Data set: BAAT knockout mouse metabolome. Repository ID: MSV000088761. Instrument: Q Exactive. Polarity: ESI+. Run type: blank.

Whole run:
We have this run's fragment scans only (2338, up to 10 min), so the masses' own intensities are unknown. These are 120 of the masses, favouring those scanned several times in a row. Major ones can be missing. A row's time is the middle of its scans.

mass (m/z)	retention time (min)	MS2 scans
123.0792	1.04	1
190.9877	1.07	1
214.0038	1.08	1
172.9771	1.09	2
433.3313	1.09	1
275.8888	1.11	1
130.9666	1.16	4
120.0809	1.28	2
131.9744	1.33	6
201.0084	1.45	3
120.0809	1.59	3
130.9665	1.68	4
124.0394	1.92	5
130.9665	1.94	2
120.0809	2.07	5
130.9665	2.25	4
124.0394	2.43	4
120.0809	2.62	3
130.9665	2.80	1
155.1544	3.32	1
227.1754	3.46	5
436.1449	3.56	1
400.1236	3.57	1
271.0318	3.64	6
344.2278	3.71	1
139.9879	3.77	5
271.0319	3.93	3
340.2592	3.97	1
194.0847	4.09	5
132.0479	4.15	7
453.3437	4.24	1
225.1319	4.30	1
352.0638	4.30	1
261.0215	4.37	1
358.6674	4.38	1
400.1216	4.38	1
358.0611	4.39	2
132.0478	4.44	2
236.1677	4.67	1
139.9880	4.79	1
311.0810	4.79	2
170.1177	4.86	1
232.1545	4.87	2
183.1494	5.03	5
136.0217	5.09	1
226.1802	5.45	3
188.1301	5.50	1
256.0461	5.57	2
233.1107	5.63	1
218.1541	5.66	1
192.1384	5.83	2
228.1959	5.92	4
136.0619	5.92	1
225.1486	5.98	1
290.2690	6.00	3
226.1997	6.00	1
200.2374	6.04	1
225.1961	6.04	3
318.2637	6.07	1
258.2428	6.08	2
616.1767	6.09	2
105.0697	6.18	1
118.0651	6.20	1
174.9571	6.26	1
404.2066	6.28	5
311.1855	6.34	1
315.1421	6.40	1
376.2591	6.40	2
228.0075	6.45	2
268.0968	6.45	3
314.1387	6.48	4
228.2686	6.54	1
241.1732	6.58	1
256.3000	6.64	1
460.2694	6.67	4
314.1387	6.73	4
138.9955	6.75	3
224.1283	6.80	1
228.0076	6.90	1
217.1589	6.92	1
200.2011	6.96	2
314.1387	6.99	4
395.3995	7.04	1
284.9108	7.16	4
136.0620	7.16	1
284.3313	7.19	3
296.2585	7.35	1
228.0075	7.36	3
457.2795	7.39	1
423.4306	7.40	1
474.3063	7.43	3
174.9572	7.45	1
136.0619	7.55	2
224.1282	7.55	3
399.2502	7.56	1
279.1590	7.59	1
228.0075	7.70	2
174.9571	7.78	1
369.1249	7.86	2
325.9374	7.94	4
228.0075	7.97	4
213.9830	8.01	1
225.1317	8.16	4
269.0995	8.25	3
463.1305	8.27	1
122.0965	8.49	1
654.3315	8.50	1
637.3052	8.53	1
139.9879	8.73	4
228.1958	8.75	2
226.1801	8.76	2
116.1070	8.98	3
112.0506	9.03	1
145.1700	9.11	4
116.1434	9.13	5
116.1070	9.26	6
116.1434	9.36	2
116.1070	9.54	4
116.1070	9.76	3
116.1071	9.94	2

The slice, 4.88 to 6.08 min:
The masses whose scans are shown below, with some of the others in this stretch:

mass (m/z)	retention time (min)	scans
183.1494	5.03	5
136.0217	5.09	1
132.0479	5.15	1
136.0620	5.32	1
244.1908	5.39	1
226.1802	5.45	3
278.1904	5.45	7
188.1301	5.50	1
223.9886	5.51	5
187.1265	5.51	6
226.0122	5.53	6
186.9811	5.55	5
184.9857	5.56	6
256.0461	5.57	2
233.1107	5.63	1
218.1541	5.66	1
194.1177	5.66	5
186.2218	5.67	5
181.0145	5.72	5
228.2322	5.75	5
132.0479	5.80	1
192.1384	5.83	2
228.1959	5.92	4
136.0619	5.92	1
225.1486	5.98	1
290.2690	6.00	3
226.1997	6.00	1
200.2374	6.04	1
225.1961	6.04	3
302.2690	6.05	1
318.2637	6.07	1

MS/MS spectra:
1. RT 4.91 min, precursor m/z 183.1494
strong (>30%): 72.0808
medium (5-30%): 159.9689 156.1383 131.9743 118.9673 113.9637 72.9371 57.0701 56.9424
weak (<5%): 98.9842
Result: Likely formula C10H18N2O ([M+H]+, ion C10H19N2O+).
Peak assignments:
  57.0701: C4H9+
  72.0808: C4H10N+
  156.1383: C9H18NO+ (HCN lost)

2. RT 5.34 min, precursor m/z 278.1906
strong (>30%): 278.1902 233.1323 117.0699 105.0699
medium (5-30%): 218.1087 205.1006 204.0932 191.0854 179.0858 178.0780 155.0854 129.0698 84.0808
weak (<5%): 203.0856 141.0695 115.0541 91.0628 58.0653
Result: C20H23N, seen as [M+H]+. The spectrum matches Amitriptyline, CN(C)CCC=C1c2ccccc2CCc2ccccc21 (MSI level 2).
Peak assignments:
  58.0653: C3H8N+ dimethyliminium
  84.0808: C5H10N+
  105.0699: C8H9+
  115.0541: C9H7+
  117.0699: C9H9+
  129.0698: C10H9+
  141.0695: C11H9+
  155.0854: C12H11+
  178.0780: C14H10+•
  179.0858: C14H11+ (C6H13N lost)
  191.0854: C15H11+ (C5H13N lost)
  204.0932: C16H12+•
  205.1006: C16H13+ (*C=C1c2ccccc2CCc2ccccc21)
  218.1087: C17H14+•
  233.1323: C18H17+ (C2H7N lost)
  278.1902: C20H24N+ (precursor)

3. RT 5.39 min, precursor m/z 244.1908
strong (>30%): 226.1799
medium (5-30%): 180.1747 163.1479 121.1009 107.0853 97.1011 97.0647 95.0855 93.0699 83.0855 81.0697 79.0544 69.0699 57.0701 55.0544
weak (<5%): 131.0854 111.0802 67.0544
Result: Likely formula C13H25NO3 ([M+H]+, ion C13H26NO3+). Likely class: Fatty Acyls.
Peak assignments:
  55.0544: C4H7+
  57.0701: C4H9+
  67.0544: C5H7+
  69.0699: C5H9+
  79.0544: C6H7+
  81.0697: C6H9+
  83.0855: C6H11+
  93.0699: C7H9+
  95.0855: C7H11+
  97.0647: C6H9O+
  97.1011: C7H13+
  107.0853: C8H11+
  111.0802: C7H11O+
  121.1009: C9H13+
  131.0854: C10H11+
  163.1479: C12H19+
  180.1747: C12H22N+ (CH2O2 + H2O lost)
  226.1799: C13H24NO2+ (H2O lost)
Ranked candidates for C13H25NO3 [M+H]+:
  13-amino-13-oxotridecanoic acid, NC(=O)CCCCCCCCCCCC(=O)O (in silico) (21%)
  other (79%)

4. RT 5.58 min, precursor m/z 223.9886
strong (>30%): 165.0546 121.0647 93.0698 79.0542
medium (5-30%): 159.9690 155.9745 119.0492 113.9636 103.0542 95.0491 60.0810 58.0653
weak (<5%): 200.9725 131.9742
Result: Likely inorganic or metal-containing ion. A better scan would help confirm this.

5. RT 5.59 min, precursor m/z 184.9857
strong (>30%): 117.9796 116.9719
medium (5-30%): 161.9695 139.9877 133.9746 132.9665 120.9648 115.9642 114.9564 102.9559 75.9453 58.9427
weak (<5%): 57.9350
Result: Likely inorganic or metal-containing ion.

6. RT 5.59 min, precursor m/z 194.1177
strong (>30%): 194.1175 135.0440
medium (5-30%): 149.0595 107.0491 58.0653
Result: [M]+ of C11H16NO2; best candidate, uncertain: (4-carboxyphenyl)methyl-trimethylazanium, C[N+](C)(C)Cc1ccc(C(=O)O)cc1.
Peak assignments:
  58.0653: C3H8N+
  107.0491: C7H7O+ (C4H9NO lost)
  135.0440: C8H7O2+ (C3H9N lost)
  149.0595: C9H9O2+ (C2H7N lost)
  194.1175: C11H16NO2+ (precursor)
Ranked candidates for C11H16NO2 [M]+:
  (4-carboxyphenyl)methyl-trimethylazanium, C[N+](C)(C)Cc1ccc(C(=O)O)cc1 (57%)
  (3-carboxyphenyl)methyl-trimethylazanium, C[N+](C)(C)Cc1cccc(C(=O)O)c1 (6%)
  other (37%)

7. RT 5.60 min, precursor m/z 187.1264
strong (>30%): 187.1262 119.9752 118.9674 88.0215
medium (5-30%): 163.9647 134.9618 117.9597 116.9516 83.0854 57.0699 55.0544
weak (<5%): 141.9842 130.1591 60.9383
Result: Likely 3-cyclohexyl-1,1-dimethylthiourea, CN(C)C(=S)NC1CCCCC1 (C9H18N2S, [M+H]+).
Peak assignments:
  55.0544: C4H7+
  57.0699: C4H9+
  83.0854: C6H11+ (*C1CCCCC1)
  88.0215: C3H6NS+ (C6H13N lost)
  187.1262: C9H19N2S+ (precursor)
Ranked candidates for C9H18N2S [M+H]+:
  3-cyclohexyl-1,1-dimethylthiourea, CN(C)C(=S)NC1CCCCC1 (73%)
  other (27%)

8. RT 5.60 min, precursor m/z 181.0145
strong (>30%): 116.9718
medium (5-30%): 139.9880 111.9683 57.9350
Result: Likely inorganic or metal-containing ion.

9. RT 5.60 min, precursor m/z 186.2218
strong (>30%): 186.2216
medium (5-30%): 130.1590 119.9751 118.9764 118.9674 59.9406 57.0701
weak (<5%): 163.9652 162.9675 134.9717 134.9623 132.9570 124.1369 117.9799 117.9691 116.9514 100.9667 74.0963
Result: Composition C12H28N+; not identified further.

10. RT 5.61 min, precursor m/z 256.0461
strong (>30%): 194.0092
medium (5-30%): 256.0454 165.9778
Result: Ion formula probably C11H14NO2S2+. Likely class: Benzothiazoles.
Peak assignments:
  165.9778: C7H4NS2+ (C4H10O2 lost)
  194.0092: C9H8NS2+ (C2H6O2 lost)
  256.0454: C11H14NO2S2+ (precursor)

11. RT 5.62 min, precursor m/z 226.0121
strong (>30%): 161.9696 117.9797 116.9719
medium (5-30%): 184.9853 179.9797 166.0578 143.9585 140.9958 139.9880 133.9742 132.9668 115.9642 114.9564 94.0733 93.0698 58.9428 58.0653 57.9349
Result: Likely inorganic or metal-containing ion.

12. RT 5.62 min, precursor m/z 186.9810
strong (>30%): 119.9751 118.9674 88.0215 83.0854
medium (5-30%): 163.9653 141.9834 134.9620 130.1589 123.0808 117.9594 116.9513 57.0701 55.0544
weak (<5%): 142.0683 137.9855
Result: Likely inorganic or metal-containing ion. A better scan would help confirm this.

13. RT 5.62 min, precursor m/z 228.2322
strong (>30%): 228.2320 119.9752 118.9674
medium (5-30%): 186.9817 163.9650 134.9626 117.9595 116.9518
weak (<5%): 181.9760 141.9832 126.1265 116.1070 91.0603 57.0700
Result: Likely inorganic or metal-containing ion.

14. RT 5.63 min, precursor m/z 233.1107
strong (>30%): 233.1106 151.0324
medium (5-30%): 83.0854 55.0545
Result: Likely formula C13H16N2S ([M+H]+, ion C13H17N2S+).
Peak assignments:
  55.0545: C4H7+
  83.0854: C6H11+
  151.0324: C7H7N2S+ (C6H10 lost)
  233.1106: C13H17N2S+ (precursor)
Ranked candidates for C13H16N2S [M+H]+:
  N-Cyclohexyl-1,3-benzothiazol-2-amine, c1ccc2sc(NC3CCCCC3)nc2c1 (33%)
  other (67%)

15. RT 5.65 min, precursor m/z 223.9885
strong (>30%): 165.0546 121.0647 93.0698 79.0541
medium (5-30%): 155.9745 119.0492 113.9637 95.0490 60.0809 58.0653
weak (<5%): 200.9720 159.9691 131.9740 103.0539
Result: Likely inorganic or metal-containing ion. A better scan would help confirm this.

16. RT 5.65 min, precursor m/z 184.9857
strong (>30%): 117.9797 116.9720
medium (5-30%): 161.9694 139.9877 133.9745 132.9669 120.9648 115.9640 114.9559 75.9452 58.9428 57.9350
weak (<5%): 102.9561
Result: Likely inorganic or metal-containing ion.

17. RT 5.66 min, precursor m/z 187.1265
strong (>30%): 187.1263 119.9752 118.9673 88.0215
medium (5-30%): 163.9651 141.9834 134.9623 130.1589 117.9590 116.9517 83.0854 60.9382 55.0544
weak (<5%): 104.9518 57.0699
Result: Likely 3-cyclohexyl-1,1-dimethylthiourea, CN(C)C(=S)NC1CCCCC1 (C9H18N2S, [M+H]+).
Peak assignments:
  55.0544: C4H7+
  57.0699: C4H9+
  83.0854: C6H11+ (*C1CCCCC1)
  88.0215: C3H6NS+ (C6H13N lost)
  187.1263: C9H19N2S+ (precursor)
Ranked candidates for C9H18N2S [M+H]+:
  3-cyclohexyl-1,1-dimethylthiourea, CN(C)C(=S)NC1CCCCC1 (73%)
  other (27%)

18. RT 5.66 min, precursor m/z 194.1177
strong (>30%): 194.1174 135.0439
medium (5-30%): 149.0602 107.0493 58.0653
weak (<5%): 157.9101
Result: [M]+ of C11H16NO2; best candidate, uncertain: (4-carboxyphenyl)methyl-trimethylazanium, C[N+](C)(C)Cc1ccc(C(=O)O)cc1.
Peak assignments:
  58.0653: C3H8N+
  107.0493: C7H7O+ (C4H9NO lost)
  135.0439: C8H7O2+ (C3H9N lost)
  149.0602: C9H9O2+ (C2H7N lost)
  194.1174: C11H16NO2+ (precursor)
Ranked candidates for C11H16NO2 [M]+:
  (4-carboxyphenyl)methyl-trimethylazanium, C[N+](C)(C)Cc1ccc(C(=O)O)cc1 (56%)
  (3-carboxyphenyl)methyl-trimethylazanium, C[N+](C)(C)Cc1cccc(C(=O)O)c1 (6%)
  other (38%)

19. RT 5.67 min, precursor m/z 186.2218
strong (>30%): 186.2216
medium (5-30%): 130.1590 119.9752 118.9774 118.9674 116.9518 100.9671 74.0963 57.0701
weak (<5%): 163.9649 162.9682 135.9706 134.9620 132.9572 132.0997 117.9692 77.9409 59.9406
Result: Composition C12H28N+; not identified further.

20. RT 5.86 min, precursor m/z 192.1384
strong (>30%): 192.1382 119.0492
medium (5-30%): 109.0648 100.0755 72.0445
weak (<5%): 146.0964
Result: Composition C12H18NO+; not identified further. Likely class: Benzene and substituted derivatives.
Peak assignments:
  72.0445: C3H6NO+
  100.0755: C5H10NO+ (C7H8 lost)
  109.0648: C7H9O+ (C5H9N lost)
  119.0492: C8H7O+ (C4H11N lost)
  146.0964: C10H12N+ (C2H6O lost)
  192.1382: C12H18NO+ (precursor)

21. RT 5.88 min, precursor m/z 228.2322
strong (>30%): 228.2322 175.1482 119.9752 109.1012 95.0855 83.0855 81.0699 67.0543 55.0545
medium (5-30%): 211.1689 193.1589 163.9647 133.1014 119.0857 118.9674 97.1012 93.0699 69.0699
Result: Composition C14H30NO+; not identified further.
Peak assignments:
  55.0545: C4H7+
  67.0543: C5H7+
  69.0699: C5H9+
  81.0699: C6H9+
  83.0855: C6H11+
  93.0699: C7H9+
  95.0855: C7H11+
  97.1012: C7H13+
  109.1012: C8H13+
  228.2322: C14H30NO+ (precursor)

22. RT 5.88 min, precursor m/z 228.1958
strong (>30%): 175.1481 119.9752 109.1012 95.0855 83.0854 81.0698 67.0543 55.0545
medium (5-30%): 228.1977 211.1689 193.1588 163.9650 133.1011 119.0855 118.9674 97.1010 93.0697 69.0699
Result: Composition C13H26NO2+; not identified further.
Peak assignments:
  55.0545: C4H7+
  67.0543: C5H7+
  69.0699: C5H9+
  81.0698: C6H9+
  83.0854: C6H11+
  93.0697: C7H9+
  95.0855: C7H11+
  97.1010: C7H13+
  109.1012: C8H13+
  119.0855: C9H11+
  133.1011: C10H13+
  175.1481: C13H19+ (2 H2O + NH3 lost)
  193.1588: C13H21O+ (H2O + NH3 lost)
  211.1689: C13H23O2+ (NH3 lost)
  228.1977: C13H26NO2+ (precursor)

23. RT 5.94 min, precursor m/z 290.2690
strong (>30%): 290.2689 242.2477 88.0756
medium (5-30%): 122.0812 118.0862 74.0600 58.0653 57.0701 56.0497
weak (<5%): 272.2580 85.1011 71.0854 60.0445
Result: Composition C16H36NO3+; not identified further.
Peak assignments:
  56.0497: C3H6N+
  57.0701: C4H9+
  58.0653: C3H8N+
  60.0445: C2H6NO+
  71.0854: C5H11+
  74.0600: C3H8NO+
  85.1011: C6H13+
  88.0756: C4H10NO+
  118.0862: C5H12NO2+
  122.0812: C4H12NO3+
  242.2477: C15H32NO+ (CH4O2 lost)
  272.2580: C16H34NO2+ (H2O lost)
  290.2689: C16H36NO3+ (precursor)

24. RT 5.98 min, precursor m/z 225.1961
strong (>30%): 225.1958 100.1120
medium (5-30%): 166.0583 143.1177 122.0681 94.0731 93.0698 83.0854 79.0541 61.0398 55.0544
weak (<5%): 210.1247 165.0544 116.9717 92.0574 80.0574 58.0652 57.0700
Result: [M+H]+ of C13H24N2O: Dicyclohexylurea, O=C(NC1CCCCC1)NC1CCCCC1.
Peak assignments:
  55.0544: C4H7+
  57.0700: C4H9+
  58.0652: C3H8N+
  79.0541: C6H7+
  83.0854: C6H11+ (*C1CCCCC1)
  93.0698: C7H9+
  100.1120: C6H14N+ (*NC1CCCCC1)
  143.1177: C7H15N2O+ (*NC(=O)NC1CCCCC1)
  225.1958: C13H25N2O+ (precursor)
Ranked candidates for C13H24N2O [M+H]+:
  Dicyclohexylurea, O=C(NC1CCCCC1)NC1CCCCC1 (95%)
  other (5%)

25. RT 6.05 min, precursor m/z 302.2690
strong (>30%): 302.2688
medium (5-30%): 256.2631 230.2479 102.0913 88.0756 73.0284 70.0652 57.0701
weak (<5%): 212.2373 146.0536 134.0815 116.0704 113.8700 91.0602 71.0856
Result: Likely formula C17H35NO3 ([M+H]+, ion C17H36NO3+).
Peak assignments:
  57.0701: C4H9+
  70.0652: C4H8N+
  71.0856: C5H11+
  73.0284: C3H5O2+
  88.0756: C4H10NO+
  102.0913: C5H12NO+
  116.0704: C5H10NO2+
  134.0815: C5H12NO3+
  212.2373: C14H30N+ (C3H6O3 lost)
  230.2479: C14H32NO+ (C3H4O2 lost)
  256.2631: C16H34NO+ (CH2O2 lost)
  302.2688: C17H36NO3+ (precursor)

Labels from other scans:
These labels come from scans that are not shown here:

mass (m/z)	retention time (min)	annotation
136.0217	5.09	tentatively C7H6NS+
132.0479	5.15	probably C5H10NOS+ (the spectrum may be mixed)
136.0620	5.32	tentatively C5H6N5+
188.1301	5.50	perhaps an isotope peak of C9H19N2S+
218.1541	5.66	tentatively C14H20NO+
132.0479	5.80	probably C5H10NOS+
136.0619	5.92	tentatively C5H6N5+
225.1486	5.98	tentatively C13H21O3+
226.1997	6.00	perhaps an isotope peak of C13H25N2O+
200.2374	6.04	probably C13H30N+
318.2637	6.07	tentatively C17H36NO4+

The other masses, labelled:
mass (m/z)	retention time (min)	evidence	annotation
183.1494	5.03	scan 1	probably C10H18N2O [M+H]+
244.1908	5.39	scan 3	probably C13H25NO3 [M+H]+
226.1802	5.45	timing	probably [M+H-H2O]+ of the molecule that gives 244.1908 (C13H25NO3)
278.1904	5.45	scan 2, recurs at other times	putatively Amitriptyline, C20H23N [M+H]+ (perhaps background, or a peak's tail)
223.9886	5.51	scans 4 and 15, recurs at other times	probably an inorganic or metal-containing ion (perhaps background, or a peak's tail)
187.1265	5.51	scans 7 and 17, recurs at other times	likely 3-cyclohexyl-1,1-dimethylthiourea, C9H18N2S [M+H]+ (perhaps background, or a peak's tail)
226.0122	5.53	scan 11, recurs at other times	probably an inorganic or metal-containing ion (perhaps background, or a peak's tail)
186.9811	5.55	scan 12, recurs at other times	probably an inorganic or metal-containing ion (perhaps background, or a peak's tail)
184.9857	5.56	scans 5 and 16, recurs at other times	probably an inorganic or metal-containing ion (perhaps background, or a peak's tail)
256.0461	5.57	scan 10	tentatively C11H14NO2S2+
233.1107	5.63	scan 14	probably C13H16N2S [M+H]+
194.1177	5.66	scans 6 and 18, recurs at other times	tentatively (4-carboxyphenyl)methyl-trimethylazanium, C11H16NO2 [M]+, usually a lab contaminant (perhaps background, or a peak's tail)
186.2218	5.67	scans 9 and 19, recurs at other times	probably C12H28N+ (perhaps background, or a peak's tail)
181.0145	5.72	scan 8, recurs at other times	probably an inorganic or metal-containing ion (perhaps background, or a peak's tail)
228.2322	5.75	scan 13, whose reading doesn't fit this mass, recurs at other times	unknown (perhaps background, or a peak's tail)
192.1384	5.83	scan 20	C12H18NO+
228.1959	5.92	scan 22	C13H26NO2+
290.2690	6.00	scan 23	C16H36NO3+
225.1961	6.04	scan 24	Dicyclohexylurea, C13H24N2O [M+H]+, usually a lab contaminant
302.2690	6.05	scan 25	probably C17H35NO3 [M+H]+

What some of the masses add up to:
- At 5.39 min, 2 masses probably come from one molecule, C13H25NO3: 244.1908 [M+H]+ and 226.1802 [M+H-H2O]+.